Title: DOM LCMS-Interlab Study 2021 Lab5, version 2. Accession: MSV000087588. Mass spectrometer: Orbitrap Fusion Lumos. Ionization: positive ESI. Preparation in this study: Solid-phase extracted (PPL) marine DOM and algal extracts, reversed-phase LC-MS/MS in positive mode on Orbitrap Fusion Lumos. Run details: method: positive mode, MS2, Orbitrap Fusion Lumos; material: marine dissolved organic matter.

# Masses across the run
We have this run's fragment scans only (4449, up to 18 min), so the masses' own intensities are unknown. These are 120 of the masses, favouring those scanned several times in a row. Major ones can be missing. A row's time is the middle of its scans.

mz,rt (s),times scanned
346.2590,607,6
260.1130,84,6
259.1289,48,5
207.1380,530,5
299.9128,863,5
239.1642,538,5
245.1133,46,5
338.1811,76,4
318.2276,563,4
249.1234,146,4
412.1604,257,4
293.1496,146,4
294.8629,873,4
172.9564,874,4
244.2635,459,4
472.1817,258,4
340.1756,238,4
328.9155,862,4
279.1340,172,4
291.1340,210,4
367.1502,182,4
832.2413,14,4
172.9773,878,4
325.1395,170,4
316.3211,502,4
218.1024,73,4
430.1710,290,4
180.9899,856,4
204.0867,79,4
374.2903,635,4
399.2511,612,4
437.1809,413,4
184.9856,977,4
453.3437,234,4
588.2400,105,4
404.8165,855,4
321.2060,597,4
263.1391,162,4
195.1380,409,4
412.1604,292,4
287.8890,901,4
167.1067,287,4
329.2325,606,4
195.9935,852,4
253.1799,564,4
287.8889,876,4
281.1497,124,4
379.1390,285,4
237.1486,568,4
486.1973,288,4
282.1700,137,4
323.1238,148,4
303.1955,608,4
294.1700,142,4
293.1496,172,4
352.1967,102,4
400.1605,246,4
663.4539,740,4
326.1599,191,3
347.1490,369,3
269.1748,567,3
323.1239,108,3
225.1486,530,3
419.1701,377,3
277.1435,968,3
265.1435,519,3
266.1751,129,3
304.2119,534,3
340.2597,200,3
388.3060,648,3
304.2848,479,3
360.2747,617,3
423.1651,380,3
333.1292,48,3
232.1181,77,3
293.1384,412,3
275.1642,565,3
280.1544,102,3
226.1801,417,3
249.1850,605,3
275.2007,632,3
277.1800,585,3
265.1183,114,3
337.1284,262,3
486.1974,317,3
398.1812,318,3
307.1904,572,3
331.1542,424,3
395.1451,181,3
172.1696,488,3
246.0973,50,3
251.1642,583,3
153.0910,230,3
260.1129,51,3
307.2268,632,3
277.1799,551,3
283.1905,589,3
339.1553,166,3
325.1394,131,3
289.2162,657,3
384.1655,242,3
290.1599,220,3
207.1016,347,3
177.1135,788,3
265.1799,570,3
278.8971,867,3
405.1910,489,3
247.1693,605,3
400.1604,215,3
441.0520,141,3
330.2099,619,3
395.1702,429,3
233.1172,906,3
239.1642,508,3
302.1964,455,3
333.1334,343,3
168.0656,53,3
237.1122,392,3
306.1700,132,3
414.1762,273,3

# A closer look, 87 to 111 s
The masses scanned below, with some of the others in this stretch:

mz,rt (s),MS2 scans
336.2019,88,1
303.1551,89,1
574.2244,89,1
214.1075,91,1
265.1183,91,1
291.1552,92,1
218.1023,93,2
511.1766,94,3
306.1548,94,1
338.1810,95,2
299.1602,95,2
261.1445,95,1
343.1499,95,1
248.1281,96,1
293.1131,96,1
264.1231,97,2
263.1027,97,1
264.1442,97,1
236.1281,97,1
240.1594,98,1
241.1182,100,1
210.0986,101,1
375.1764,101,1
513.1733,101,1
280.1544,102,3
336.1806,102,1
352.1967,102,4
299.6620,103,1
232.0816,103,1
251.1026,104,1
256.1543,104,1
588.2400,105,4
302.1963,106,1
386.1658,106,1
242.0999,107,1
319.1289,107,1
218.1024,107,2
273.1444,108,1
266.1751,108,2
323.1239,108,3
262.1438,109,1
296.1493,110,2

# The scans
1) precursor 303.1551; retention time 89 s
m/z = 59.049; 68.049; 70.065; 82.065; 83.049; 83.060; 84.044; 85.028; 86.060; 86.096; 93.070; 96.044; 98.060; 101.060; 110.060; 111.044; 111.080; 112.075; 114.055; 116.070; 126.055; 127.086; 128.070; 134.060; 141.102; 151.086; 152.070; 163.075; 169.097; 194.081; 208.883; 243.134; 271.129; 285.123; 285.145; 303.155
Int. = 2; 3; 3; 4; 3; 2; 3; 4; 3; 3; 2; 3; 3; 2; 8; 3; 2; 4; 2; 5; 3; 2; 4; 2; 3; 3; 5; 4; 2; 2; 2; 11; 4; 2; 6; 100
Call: The ion is C13H23N2O6+.
Assigned peaks: 59.049 C3H7O+ | 68.049 C4H6N+ | 70.065 C4H8N+ | 82.065 C5H8N+ | 83.049 C5H7O+ | 83.060 C4H7N2+ | 84.044 C4H6NO+ | 85.028 C4H5O2+ | 86.060 C4H8NO+ | 86.096 C5H12N+ | 93.070 C7H9+ | 96.044 C5H6NO+ | 98.060 C5H8NO+ | 101.060 C5H9O2+ | 110.060 C6H8NO+ (loss of C7H15NO5) | 111.044 C6H7O2+ (loss of C7H16N2O4) | 111.080 C7H11O+ (loss of C6H12N2O5) | 112.075 C6H10NO+ (loss of C7H13NO5) | 114.055 C5H8NO2+ (loss of C8H15NO4) | 116.070 C5H10NO2+ (loss of C8H13NO4) | 126.055 C6H8NO2+ (loss of C7H15NO4) | 127.086 C6H11N2O+ (loss of C7H12O5) | 128.070 C6H10NO2+ (loss of C7H13NO4) | 134.060 C8H8NO+ | 141.102 C7H13N2O+ (loss of C6H10O5) | 151.086 C8H11N2O+ (loss of C5H12O5) | 152.070 C8H10NO2+ (loss of C5H13NO4) | 163.075 C10H11O2+ | 169.097 C8H13N2O2+ (loss of C5H10O4) | 194.081 C10H12NO3+ | 243.134 C11H19N2O4+ (loss of C2H4O2) | 271.129 C12H19N2O5+ (loss of CH4O) | 285.145 C13H21N2O5+ (loss of H2O) | 303.155 C13H23N2O6+ precursor

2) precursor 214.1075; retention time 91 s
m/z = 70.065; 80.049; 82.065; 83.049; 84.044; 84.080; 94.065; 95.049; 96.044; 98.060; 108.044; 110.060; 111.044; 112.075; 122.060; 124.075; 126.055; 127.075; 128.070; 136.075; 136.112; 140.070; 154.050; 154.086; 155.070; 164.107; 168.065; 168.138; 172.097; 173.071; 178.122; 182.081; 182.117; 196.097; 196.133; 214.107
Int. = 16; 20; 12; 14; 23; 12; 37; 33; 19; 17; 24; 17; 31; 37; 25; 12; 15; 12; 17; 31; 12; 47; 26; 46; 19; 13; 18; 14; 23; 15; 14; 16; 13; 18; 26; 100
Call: The ion is C10H16NO4+.
Assigned peaks: 70.065 C4H8N+ (loss of C6H8O4) | 80.049 C5H6N+ (loss of C5H10O4) | 82.065 C5H8N+ (loss of C5H8O4) | 83.049 C5H7O+ (loss of C5H9NO3) | 84.044 C4H6NO+ (loss of C6H10O3) | 84.080 C5H10N+ (loss of C5H6O4) | 94.065 C6H8N+ (loss of C4H8O4) | 95.049 C6H7O+ (loss of C4H9NO3) | 96.044 C5H6NO+ (loss of C5H10O3) | 98.060 C5H8NO+ (loss of C5H8O3) | 108.044 C6H6NO+ (loss of C4H10O3) | 110.060 C6H8NO+ (loss of C4H8O3) | 111.044 C6H7O2+ (loss of C4H9NO2) | 112.075 C6H10NO+ (loss of C4H6O3) | 122.060 C7H8NO+ (loss of C3H8O3) | 124.075 C7H10NO+ (loss of C3H6O3) | 126.055 C6H8NO2+ (loss of C4H8O2) | 127.075 C7H11O2+ (loss of C3H5NO2) | 128.070 C6H10NO2+ (loss of C4H6O2) | 136.075 C8H10NO+ (loss of C2H6O3) | 136.112 C9H14N+ (loss of CH2O4) | 140.070 C7H10NO2+ (loss of C3H6O2) | 154.050 C7H8NO3+ (loss of C3H8O) | 154.086 C8H12NO2+ (loss of C2H4O2) | 155.070 C8H11O3+ (loss of C2H5NO) | 168.065 C8H10NO3+ (loss of C2H6O) | 172.097 C8H14NO3+ (loss of C2H2O) | 182.081 C9H12NO3+ (loss of CH4O) | 196.097 C10H14NO3+ (loss of H2O) | 214.107 C10H16NO4+ precursor

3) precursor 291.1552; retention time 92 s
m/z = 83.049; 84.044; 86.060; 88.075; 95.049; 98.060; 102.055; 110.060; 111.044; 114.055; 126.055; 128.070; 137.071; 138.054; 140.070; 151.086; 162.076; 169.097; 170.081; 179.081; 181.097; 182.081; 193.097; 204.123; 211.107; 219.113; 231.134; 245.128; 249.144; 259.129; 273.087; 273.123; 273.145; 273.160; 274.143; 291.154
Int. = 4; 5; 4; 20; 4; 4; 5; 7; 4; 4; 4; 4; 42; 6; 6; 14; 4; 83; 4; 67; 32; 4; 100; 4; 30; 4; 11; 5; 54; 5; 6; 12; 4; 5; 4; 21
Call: C12H23N2O6+; most likely C12H22N2O6 as [M+H]+. No structure assigned.
Assigned peaks: 84.044 C4H6NO+ | 88.075 C4H10NO+ | 102.055 C4H8NO2+ (loss of C8H15NO4) | 110.060 C6H8NO+ (loss of C6H15NO5) | 128.070 C6H10NO2+ (loss of C6H13NO4) | 137.071 C7H9N2O+ | 138.054 C7H8NO2+ | 140.070 C7H10NO2+ (loss of C5H13NO4) | 151.086 C8H11N2O+ | 169.097 C8H13N2O2+ (loss of C4H10O4) | 170.081 C8H12NO3+ (loss of C4H11NO3) | 179.081 C9H11N2O2+ | 181.097 C9H13N2O2+ | 193.097 C10H13N2O2+ | 211.107 C10H15N2O3+ | 231.134 C10H19N2O4+ (loss of C2H4O2) | 249.144 C10H21N2O5+ (loss of C2H2O) | 259.129 C11H19N2O5+ (loss of CH4O) | 291.154 C12H23N2O6+ precursor

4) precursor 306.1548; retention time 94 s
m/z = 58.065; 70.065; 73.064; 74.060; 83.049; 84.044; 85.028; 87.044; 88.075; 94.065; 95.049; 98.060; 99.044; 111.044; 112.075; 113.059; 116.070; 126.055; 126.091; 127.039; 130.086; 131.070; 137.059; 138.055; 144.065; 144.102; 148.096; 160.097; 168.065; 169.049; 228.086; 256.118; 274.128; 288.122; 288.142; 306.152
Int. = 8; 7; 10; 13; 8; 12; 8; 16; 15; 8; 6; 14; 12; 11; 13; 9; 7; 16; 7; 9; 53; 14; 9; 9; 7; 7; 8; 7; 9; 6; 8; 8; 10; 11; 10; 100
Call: The ion is C13H24NO7+.
Assigned peaks: 58.065 C3H8N+ | 70.065 C4H8N+ | 73.064 C4H9O+ | 74.060 C3H8NO+ | 83.049 C5H7O+ | 84.044 C4H6NO+ | 85.028 C4H5O2+ | 87.044 C4H7O2+ | 88.075 C4H10NO+ | 94.065 C6H8N+ | 95.049 C6H7O+ | 98.060 C5H8NO+ | 99.044 C5H7O2+ | 111.044 C6H7O2+ (loss of C7H17NO5) | 112.075 C6H10NO+ (loss of C7H14O6) | 113.059 C6H9O2+ (loss of C7H15NO5) | 116.070 C5H10NO2+ (loss of C8H14O5) | 126.055 C6H8NO2+ (loss of C7H16O5) | 126.091 C7H12NO+ (loss of C6H12O6) | 127.039 C6H7O3+ (loss of C7H17NO4) | 130.086 C6H12NO2+ (loss of C7H12O5) | 131.070 C6H11O3+ (loss of C7H13NO4) | 137.059 C8H9O2+ | 138.055 C7H8NO2+ | 144.065 C6H10NO3+ (loss of C7H14O4) | 144.102 C7H14NO2+ (loss of C6H10O5) | 148.096 C6H14NO3+ (loss of C7H10O4) | 160.097 C7H14NO3+ (loss of C6H10O4) | 168.065 C8H10NO3+ | 228.086 C10H14NO5+ | 256.118 C12H18NO5+ | 274.128 C12H20NO6+ (loss of CH4O) | 306.152 C13H24NO7+ precursor

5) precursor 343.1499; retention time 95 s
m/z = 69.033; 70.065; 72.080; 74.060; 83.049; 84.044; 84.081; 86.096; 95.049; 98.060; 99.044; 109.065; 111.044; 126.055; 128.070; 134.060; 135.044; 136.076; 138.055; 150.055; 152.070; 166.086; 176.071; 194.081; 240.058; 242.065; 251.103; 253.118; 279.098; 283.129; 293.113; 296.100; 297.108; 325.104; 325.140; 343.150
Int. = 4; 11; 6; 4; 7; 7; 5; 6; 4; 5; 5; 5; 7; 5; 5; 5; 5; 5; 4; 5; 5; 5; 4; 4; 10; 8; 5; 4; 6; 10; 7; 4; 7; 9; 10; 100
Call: Ion formula probably C15H23N2O7+.
Assigned peaks: 69.033 C4H5O+ | 70.065 C4H8N+ | 72.080 C4H10N+ | 74.060 C3H8NO+ | 83.049 C5H7O+ | 84.044 C4H6NO+ | 84.081 C5H10N+ | 86.096 C5H12N+ | 95.049 C6H7O+ | 98.060 C5H8NO+ | 99.044 C5H7O2+ | 109.065 C7H9O+ | 111.044 C6H7O2+ | 126.055 C6H8NO2+ | 128.070 C6H10NO2+ | 134.060 C8H8NO+ | 135.044 C8H7O2+ | 136.076 C8H10NO+ | 138.055 C7H8NO2+ | 150.055 C8H8NO2+ (loss of C7H15NO5) | 152.070 C8H10NO2+ (loss of C7H13NO5) | 166.086 C9H12NO2+ (loss of C6H11NO5) | 176.071 C10H10NO2+ (loss of C5H13NO5) | 194.081 C10H12NO3+ (loss of C5H11NO4) | 242.065 C10H12NO6+ (loss of C5H11NO) | 251.103 C12H15N2O4+ (loss of C3H8O3) | 253.118 C12H17N2O4+ (loss of C3H6O3) | 279.098 C13H15N2O5+ | 283.129 C13H19N2O5+ (loss of C2H4O2) | 293.113 C14H17N2O5+ | 296.100 C13H16N2O6+• | 297.108 C13H17N2O6+ (loss of C2H6O) | 343.150 C15H23N2O7+ precursor

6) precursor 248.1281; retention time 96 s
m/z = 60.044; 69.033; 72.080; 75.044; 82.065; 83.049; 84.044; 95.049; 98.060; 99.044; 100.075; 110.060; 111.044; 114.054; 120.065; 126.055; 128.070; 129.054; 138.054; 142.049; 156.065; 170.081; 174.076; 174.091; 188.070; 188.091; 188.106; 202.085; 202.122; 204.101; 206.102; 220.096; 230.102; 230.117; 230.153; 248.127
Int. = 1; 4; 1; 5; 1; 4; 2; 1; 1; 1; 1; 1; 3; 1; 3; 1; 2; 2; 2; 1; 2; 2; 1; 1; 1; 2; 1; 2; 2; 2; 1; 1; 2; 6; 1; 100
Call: The ion is C14H18NO3+.
Assigned peaks: 60.044 C2H6NO+ (loss of C12H12O2) | 69.033 C4H5O+ (loss of C10H13NO2) | 72.080 C4H10N+ (loss of C10H8O3) | 75.044 C3H7O2+ (loss of C11H11NO) | 82.065 C5H8N+ (loss of C9H10O3) | 83.049 C5H7O+ (loss of C9H11NO2) | 84.044 C4H6NO+ (loss of C10H12O2) | 95.049 C6H7O+ (loss of C8H11NO2) | 98.060 C5H8NO+ (loss of C9H10O2) | 99.044 C5H7O2+ (loss of C9H11NO) | 100.075 C5H10NO+ (loss of C9H8O2) | 110.060 C6H8NO+ (loss of C8H10O2) | 111.044 C6H7O2+ (loss of C8H11NO) | 114.054 C5H8NO2+ (loss of C9H10O) | 120.065 C4H10NO3+ (loss of C10H8) | 126.055 C6H8NO2+ (loss of C8H10O) | 128.070 C6H10NO2+ (loss of C8H8O) | 129.054 C6H9O3+ (loss of C8H9N) | 138.054 C7H8NO2+ (loss of C7H10O) | 142.049 C6H8NO3+ (loss of C8H10) | 156.065 C7H10NO3+ (loss of C7H8) | 170.081 C8H12NO3+ (loss of C6H6) | 174.091 C11H12NO+ (loss of C3H6O2) | 188.070 C11H10NO2+ (loss of C3H8O) | 188.106 C12H14NO+ (loss of C2H4O2) | 202.085 C12H12NO2+ (loss of C2H6O) | 202.122 C13H16NO+ (loss of CH2O2) | 204.101 C12H14NO2+ (loss of C2H4O) | 220.096 C12H14NO3+ (loss of C2H4) | 230.117 C14H16NO2+ (loss of H2O) | 248.127 C14H18NO3+ precursor

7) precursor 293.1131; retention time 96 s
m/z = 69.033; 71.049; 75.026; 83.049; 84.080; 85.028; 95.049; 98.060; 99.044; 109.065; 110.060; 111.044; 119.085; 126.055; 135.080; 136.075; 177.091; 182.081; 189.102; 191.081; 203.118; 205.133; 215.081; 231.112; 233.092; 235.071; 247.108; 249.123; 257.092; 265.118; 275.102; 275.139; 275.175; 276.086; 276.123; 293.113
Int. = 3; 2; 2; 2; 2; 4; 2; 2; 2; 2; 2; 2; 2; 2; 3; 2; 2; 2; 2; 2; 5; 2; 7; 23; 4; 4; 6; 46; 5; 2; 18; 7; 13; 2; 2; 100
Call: The ion is C14H17N2O5+.
Assigned peaks: 69.033 C4H5O+ | 71.049 C4H7O+ | 83.049 C5H7O+ | 84.080 C5H10N+ | 85.028 C4H5O2+ | 95.049 C6H7O+ (loss of C8H10N2O4) | 99.044 C5H7O2+ (loss of C9H10N2O3) | 110.060 C6H8NO+ (loss of C8H9NO4) | 111.044 C6H7O2+ (loss of C8H10N2O3) | 119.085 C9H11+ (loss of C5H6N2O5) | 135.080 C9H11O+ (loss of C5H6N2O4) | 136.075 C8H10NO+ (loss of C6H7NO4) | 177.091 C11H13O2+ (loss of C3H4N2O3) | 182.081 C9H12NO3+ (loss of C5H5NO2) | 189.102 C11H13N2O+ (loss of C3H4O4) | 191.081 C10H11N2O2+ (loss of C4H6O3) | 203.118 C12H15N2O+ (loss of C2H2O4) | 205.133 C12H17N2O+ (loss of C2O4) | 215.081 C12H11N2O2+ (loss of C2H6O3) | 231.112 C13H15N2O2+ (loss of CH2O3) | 233.092 C12H13N2O3+ (loss of C2H4O2) | 235.071 C11H11N2O4+ (loss of C3H6O) | 247.108 C13H15N2O3+ (loss of CH2O2) | 249.123 C13H17N2O3+ (loss of CO2) | 257.092 C14H13N2O3+ (loss of 2 H2O) | 275.102 C14H15N2O4+ (loss of H2O) | 293.113 C14H17N2O5+ precursor

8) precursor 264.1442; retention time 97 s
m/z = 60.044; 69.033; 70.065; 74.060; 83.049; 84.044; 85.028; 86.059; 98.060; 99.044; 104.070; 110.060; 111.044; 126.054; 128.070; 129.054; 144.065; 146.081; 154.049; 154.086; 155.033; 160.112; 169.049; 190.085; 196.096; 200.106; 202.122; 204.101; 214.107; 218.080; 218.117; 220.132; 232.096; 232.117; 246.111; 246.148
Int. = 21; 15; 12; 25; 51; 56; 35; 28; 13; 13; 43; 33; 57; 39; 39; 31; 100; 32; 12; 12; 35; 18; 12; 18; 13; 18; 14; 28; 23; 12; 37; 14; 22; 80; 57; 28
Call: C11H22NO6+; most likely C11H21NO6 as [M+H]+. No structure assigned. Likely class: Organooxygen compounds.
Assigned peaks: 60.044 C2H6NO+ | 69.033 C4H5O+ (loss of C7H17NO5) | 70.065 C4H8N+ (loss of C7H14O6) | 74.060 C3H8NO+ (loss of C8H14O5) | 83.049 C5H7O+ (loss of C6H15NO5) | 84.044 C4H6NO+ (loss of C7H16O5) | 85.028 C4H5O2+ (loss of C7H17NO4) | 86.059 C4H8NO+ (loss of C7H14O5) | 98.060 C5H8NO+ (loss of C6H14O5) | 99.044 C5H7O2+ (loss of C6H15NO4) | 104.070 C4H10NO2+ (loss of C7H12O4) | 110.060 C6H8NO+ | 111.044 C6H7O2+ | 126.054 C6H8NO2+ | 128.070 C6H10NO2+ (loss of C5H12O4) | 129.054 C6H9O3+ (loss of C5H13NO3) | 144.065 C6H10NO3+ (loss of C5H12O3) | 146.081 C6H12NO3+ (loss of C5H10O3) | 154.086 C8H12NO2+ | 169.049 C8H9O4+ | 196.096 C10H14NO3+ | 214.107 C10H16NO4+ | 232.117 C10H18NO5+ (loss of CH4O)

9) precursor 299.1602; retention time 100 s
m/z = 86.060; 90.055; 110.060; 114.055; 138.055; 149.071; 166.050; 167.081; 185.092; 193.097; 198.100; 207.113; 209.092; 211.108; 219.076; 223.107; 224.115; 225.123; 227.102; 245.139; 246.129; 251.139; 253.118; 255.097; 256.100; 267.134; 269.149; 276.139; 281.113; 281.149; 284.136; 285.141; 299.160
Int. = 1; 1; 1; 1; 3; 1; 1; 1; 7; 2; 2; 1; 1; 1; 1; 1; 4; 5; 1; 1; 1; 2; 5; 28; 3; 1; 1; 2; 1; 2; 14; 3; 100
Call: C14H23N2O5+; most likely C14H22N2O5 as [M+H]+. No structure assigned.
Assigned peaks: 86.060 C4H8NO+ | 90.055 C3H8NO2+ | 110.060 C6H8NO+ (loss of C8H15NO4) | 138.055 C7H8NO2+ (loss of C7H15NO3) | 166.050 C8H8NO3+ (loss of C6H15NO2) | 167.081 C8H11N2O2+ (loss of C6H12O3) | 185.092 C8H13N2O3+ (loss of C6H10O2) | 193.097 C10H13N2O2+ (loss of C4H10O3) | 209.092 C10H13N2O3+ (loss of C4H10O2) | 219.076 C11H11N2O3+ | 224.115 C11H16N2O3+• | 225.123 C11H17N2O3+ (loss of C3H6O2) | 227.102 C10H15N2O4+ (loss of C4H8O) | 245.139 C12H21O5+ (loss of C2H2N2) | 251.139 C13H19N2O3+ (loss of CH4O2) | 253.118 C12H17N2O4+ (loss of C2H6O) | 255.097 C11H15N2O5+ (loss of C3H8) | 281.149 C14H21N2O4+ (loss of H2O) | 284.136 C13H20N2O5+• | 299.160 C14H23N2O5+ precursor

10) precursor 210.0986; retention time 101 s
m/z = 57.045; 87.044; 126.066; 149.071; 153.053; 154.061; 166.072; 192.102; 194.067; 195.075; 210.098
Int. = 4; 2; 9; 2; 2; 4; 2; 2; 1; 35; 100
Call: C8H12N5O2+; most likely C8H11N5O2 as [M+H]+. No structure assigned.
Assigned peaks: 57.045 C2H5N2+ (loss of C6H7N3O2) | 87.044 C4H7O2+ (loss of C4H5N5) | 126.066 C5H8N3O+ (loss of C3H4N2O) | 154.061 C6H8N3O2+ (loss of C2H4N2) | 166.072 C6H8N5O+ (loss of C2H4O) | 195.075 C7H9N5O2+• | 210.098 C8H12N5O2+ precursor
Structure candidates for C8H11N5O2 [M+H]+, most likely first: 0.08 8-hydroxy-6-imino-1,3,9-trimethylpurin-2-one, Cn1c(=N)c2nc(O)n(C)c2n(C)c1=O | 0.06 2-amino-6-methoxy-7,9-dimethylpurin-8-one, COc1nc(N)nc2c1n(C)c(=O)n2C | 0.04 8-Aminocaffeine, Cn1c(=O)c2c(nc(N)n2C)n(C)c1=O | 0.03 Cn1c(=O)c2c(nc(O)n2C)n(C)c1=N (in silico) | 0.79 not listed

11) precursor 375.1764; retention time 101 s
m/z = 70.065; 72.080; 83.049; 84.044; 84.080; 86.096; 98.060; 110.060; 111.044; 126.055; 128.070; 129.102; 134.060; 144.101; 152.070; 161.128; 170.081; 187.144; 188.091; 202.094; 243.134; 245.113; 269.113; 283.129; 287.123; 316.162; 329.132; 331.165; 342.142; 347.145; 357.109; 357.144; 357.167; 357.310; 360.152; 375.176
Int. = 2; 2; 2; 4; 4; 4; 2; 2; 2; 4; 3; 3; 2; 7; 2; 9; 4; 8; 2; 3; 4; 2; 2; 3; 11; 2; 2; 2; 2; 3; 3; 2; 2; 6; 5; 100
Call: Ion formula probably C16H27N2O8+.
Assigned peaks: 70.065 C4H8N+ | 72.080 C4H10N+ | 83.049 C5H7O+ | 84.044 C4H6NO+ | 84.080 C5H10N+ | 86.096 C5H12N+ | 98.060 C5H8NO+ | 110.060 C6H8NO+ | 111.044 C6H7O2+ | 126.055 C6H8NO2+ | 128.070 C6H10NO2+ | 129.102 C6H13N2O+ | 134.060 C8H8NO+ | 144.101 C7H14NO2+ | 152.070 C8H10NO2+ | 161.128 C7H17N2O2+ | 170.081 C8H12NO3+ | 187.144 C9H19N2O2+ (loss of C7H8O6) | 188.091 C8H14NO4+ (loss of C8H13NO4) | 243.134 C11H19N2O4+ (loss of C5H8O4) | 245.113 C10H17N2O5+ (loss of C6H10O3) | 269.113 C12H17N2O5+ (loss of C4H10O3) | 283.129 C13H19N2O5+ (loss of C3H8O3) | 287.123 C12H19N2O6+ (loss of C4H8O2) | 316.162 C14H24N2O6+• | 342.142 C15H22N2O7+• | 347.145 C14H23N2O8+ (loss of C2H4) | 360.152 C15H24N2O8+• | 375.176 C16H27N2O8+ precursor

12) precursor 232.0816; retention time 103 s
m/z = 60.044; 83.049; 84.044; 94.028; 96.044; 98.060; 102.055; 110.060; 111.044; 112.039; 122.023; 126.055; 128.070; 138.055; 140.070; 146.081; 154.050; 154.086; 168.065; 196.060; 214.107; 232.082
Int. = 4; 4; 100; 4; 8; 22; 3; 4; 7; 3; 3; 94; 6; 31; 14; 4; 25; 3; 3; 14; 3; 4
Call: The ion is C9H14NO6+.
Assigned peaks: 84.044 C4H6NO+ (loss of C5H8O5) | 94.028 C5H4NO+ (loss of C4H10O5) | 96.044 C5H6NO+ (loss of C4H8O5) | 98.060 C5H8NO+ (loss of C4H6O5) | 110.060 C6H8NO+ (loss of C3H6O5) | 111.044 C6H7O2+ (loss of C3H7NO4) | 126.055 C6H8NO2+ (loss of C3H6O4) | 128.070 C6H10NO2+ (loss of C3H4O4) | 138.055 C7H8NO2+ (loss of C2H6O4) | 140.070 C7H10NO2+ (loss of C2H4O4) | 146.081 C6H12NO3+ (loss of C3H2O3) | 154.050 C7H8NO3+ (loss of C2H6O3) | 196.060 C9H10NO4+ (loss of 2 H2O) | 232.082 C9H14NO6+ precursor

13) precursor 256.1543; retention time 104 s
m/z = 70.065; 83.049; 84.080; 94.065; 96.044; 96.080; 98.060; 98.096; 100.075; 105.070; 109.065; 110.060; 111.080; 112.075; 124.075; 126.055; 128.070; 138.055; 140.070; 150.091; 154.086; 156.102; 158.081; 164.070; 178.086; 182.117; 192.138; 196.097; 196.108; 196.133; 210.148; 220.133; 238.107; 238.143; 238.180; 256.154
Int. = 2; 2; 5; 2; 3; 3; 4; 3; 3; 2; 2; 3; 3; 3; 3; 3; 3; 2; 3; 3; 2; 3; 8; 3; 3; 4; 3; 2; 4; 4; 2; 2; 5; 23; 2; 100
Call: The ion is C13H22NO4+.
Assigned peaks: 70.065 C4H8N+ (loss of C9H14O4) | 83.049 C5H7O+ (loss of C8H15NO3) | 84.080 C5H10N+ (loss of C8H12O4) | 94.065 C6H8N+ (loss of C7H14O4) | 96.044 C5H6NO+ (loss of C8H16O3) | 96.080 C6H10N+ (loss of C7H12O4) | 98.060 C5H8NO+ (loss of C8H14O3) | 98.096 C6H12N+ (loss of C7H10O4) | 100.075 C5H10NO+ (loss of C8H12O3) | 105.070 C8H9+ (loss of C5H13NO4) | 109.065 C7H9O+ (loss of C6H13NO3) | 110.060 C6H8NO+ (loss of C7H14O3) | 111.080 C7H11O+ (loss of C6H11NO3) | 112.075 C6H10NO+ (loss of C7H12O3) | 124.075 C7H10NO+ (loss of C6H12O3) | 126.055 C6H8NO2+ (loss of C7H14O2) | 128.070 C6H10NO2+ (loss of C7H12O2) | 138.055 C7H8NO2+ (loss of C6H14O2) | 140.070 C7H10NO2+ (loss of C6H12O2) | 150.091 C9H12NO+ (loss of C4H10O3) | 154.086 C8H12NO2+ (loss of C5H10O2) | 156.102 C8H14NO2+ (loss of C5H8O2) | 158.081 C7H12NO3+ (loss of C6H10O) | 178.086 C10H12NO2+ | 182.117 C10H16NO2+ (loss of C3H6O2) | 192.138 C12H18NO+ (loss of CH2O2 + H2O) | 196.097 C10H14NO3+ (loss of C3H8O) | 196.133 C11H18NO2+ (loss of C2H4O2) | 210.148 C12H20NO2+ (loss of CH2O2) | 220.133 C13H18NO2+ (loss of 2 H2O) | 238.143 C13H20NO3+ (loss of H2O) | 256.154 C13H22NO4+ precursor

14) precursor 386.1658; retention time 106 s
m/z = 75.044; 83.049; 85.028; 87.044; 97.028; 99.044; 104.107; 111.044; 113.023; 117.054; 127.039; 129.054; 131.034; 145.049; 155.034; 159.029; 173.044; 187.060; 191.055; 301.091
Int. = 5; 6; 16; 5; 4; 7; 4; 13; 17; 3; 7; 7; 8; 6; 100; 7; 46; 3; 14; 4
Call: C14H28NO11+; most likely C14H24O11 as [M+NH4]+. No structure assigned.
Assigned peaks: 75.044 C3H7O2+ | 83.049 C5H7O+ | 85.028 C4H5O2+ | 87.044 C4H7O2+ | 99.044 C5H7O2+ | 111.044 C6H7O2+ | 113.023 C5H5O3+ | 127.039 C6H7O3+ | 129.054 C6H9O3+ | 131.034 C5H7O4+ | 145.049 C6H9O4+ | 155.034 C7H7O4+ | 159.029 C6H7O5+ | 173.044 C7H9O5+ | 191.055 C7H11O6+ (loss of C7H17NO5)

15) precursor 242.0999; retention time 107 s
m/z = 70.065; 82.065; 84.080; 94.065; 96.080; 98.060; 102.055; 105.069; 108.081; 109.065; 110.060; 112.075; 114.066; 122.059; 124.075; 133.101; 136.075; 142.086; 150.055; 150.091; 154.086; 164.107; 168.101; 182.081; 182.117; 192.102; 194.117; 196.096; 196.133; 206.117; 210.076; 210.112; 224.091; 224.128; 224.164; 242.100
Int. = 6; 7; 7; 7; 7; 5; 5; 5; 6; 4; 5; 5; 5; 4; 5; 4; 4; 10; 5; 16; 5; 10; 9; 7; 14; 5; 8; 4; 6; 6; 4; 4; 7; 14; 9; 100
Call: C9H17NNaO5+; most likely C9H17NO5 as [M+Na]+. No structure assigned. Another ion of the same compound would help confirm this.
Assigned peaks: 70.065 C4H8N+ (loss of C5H9NaO5) | 82.065 C5H8N+ (loss of C4H9NaO5) | 84.080 C5H10N+ (loss of C4H7NaO5) | 94.065 C6H8N+ | 96.080 C6H10N+ (loss of C3H7NaO5) | 98.060 C5H8NO+ (loss of C4H9NaO4) | 102.055 C4H8NO2+ (loss of C5H9NaO3) | 105.069 C8H9+ | 108.081 C7H10N+ | 109.065 C7H9O+ | 110.060 C6H8NO+ | 112.075 C6H10NO+ (loss of C3H7NaO4) | 122.059 C7H8NO+ | 124.075 C7H10NO+ | 136.075 C8H10NO+ | 142.086 C7H12NO2+ (loss of C2H5NaO3) | 150.055 C8H8NO2+ | 150.091 C9H12NO+ | 154.086 C8H12NO2+ | 168.101 C9H14NO2+ | 182.081 C9H12NO3+ | 242.100 C9H17NNaO5+ precursor

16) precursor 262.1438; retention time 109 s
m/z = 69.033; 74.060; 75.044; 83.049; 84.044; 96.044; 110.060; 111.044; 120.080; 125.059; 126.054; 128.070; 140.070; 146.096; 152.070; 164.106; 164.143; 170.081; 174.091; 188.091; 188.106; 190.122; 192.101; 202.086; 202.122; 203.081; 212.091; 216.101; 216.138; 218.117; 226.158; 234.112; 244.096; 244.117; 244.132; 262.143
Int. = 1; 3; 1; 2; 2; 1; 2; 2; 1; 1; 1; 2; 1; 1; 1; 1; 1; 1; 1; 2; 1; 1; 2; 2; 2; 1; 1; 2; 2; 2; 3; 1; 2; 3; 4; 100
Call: The ion is C15H20NO3+.
Assigned peaks: 69.033 C4H5O+ (loss of C11H15NO2) | 74.060 C3H8NO+ (loss of C12H12O2) | 75.044 C3H7O2+ (loss of C12H13NO) | 83.049 C5H7O+ (loss of C10H13NO2) | 84.044 C4H6NO+ (loss of C11H14O2) | 96.044 C5H6NO+ (loss of C10H14O2) | 110.060 C6H8NO+ (loss of C9H12O2) | 111.044 C6H7O2+ (loss of C9H13NO) | 120.080 C8H10N+ (loss of C7H10O3) | 125.059 C7H9O2+ (loss of C8H11NO) | 126.054 C6H8NO2+ (loss of C9H12O) | 128.070 C6H10NO2+ (loss of C9H10O) | 140.070 C7H10NO2+ (loss of C8H10O) | 146.096 C10H12N+ (loss of C5H8O3) | 152.070 C8H10NO2+ (loss of C7H10O) | 164.106 C10H14NO+ (loss of C5H6O2) | 164.143 C11H18N+ (loss of C4H2O3) | 170.081 C8H12NO3+ (loss of C7H8) | 174.091 C11H12NO+ (loss of C4H8O2) | 188.106 C12H14NO+ (loss of C3H6O2) | 190.122 C12H16NO+ (loss of C3H4O2) | 192.101 C11H14NO2+ (loss of C4H6O) | 202.086 C12H12NO2+ (loss of C3H8O) | 202.122 C13H16NO+ (loss of C2H4O2) | 216.101 C13H14NO2+ (loss of C2H6O) | 216.138 C14H18NO+ (loss of CH2O2) | 218.117 C13H16NO2+ (loss of C2H4O) | 234.112 C13H16NO3+ (loss of C2H4) | 244.132 C15H18NO2+ (loss of H2O) | 262.143 C15H20NO3+ precursor
Structure candidates for C15H19NO3 [M+H]+, most likely first: 0.29 O=C1CC2C(=CCN3C(=O)CC4CCCCC423)CO1 | 0.15 CC1=C2C3OC(=O)C(C)C3CCC2(C)C=CC1=NO | 0.06 CC1=C2CC34OC3(C)CC3NC34C(C)CC2OC1=O | 0.50 not listed

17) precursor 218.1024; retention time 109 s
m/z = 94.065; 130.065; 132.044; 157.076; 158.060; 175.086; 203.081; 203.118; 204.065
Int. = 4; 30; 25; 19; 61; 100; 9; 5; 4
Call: The ion is C9H16NO5+. A better scan would help confirm this. Some main peaks are unassigned, so the spectrum may be mixed.

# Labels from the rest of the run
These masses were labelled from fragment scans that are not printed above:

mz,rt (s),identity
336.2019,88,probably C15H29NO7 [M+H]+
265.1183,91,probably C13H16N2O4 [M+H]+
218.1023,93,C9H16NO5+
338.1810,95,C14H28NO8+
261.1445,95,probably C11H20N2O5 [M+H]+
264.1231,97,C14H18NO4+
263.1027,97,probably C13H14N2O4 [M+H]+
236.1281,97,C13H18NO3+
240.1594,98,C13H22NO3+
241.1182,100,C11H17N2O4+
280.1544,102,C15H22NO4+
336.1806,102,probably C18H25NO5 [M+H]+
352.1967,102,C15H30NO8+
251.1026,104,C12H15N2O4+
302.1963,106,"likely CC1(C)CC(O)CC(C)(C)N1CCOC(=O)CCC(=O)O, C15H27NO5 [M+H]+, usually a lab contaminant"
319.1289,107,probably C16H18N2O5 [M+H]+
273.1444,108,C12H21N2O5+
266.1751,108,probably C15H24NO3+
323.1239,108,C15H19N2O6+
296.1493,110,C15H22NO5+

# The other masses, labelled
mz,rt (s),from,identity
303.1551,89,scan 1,C13H23N2O6+
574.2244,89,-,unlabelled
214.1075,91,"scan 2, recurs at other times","C10H16NO4+ (perhaps background, or a peak's tail)"
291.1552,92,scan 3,probably C12H22N2O6 [M+H]+
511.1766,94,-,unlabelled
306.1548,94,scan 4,C13H24NO7+
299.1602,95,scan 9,probably C14H22N2O5 [M+H]+
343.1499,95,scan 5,tentatively C15H23N2O7+
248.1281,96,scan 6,C14H18NO3+
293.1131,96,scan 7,C14H17N2O5+
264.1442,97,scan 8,probably C11H21NO6 [M+H]+
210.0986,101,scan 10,probably C8H11N5O2 [M+H]+
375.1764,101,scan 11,tentatively C16H27N2O8+
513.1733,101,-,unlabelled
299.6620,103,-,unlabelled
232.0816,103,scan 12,C9H14NO6+
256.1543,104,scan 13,C13H22NO4+
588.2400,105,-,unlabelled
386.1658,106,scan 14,probably C14H24O11 [M+NH4]+
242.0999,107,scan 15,probably C9H17NO5 [M+Na]+
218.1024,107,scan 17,probably C9H16NO5+ (the spectrum may be mixed)
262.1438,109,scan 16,C15H20NO3+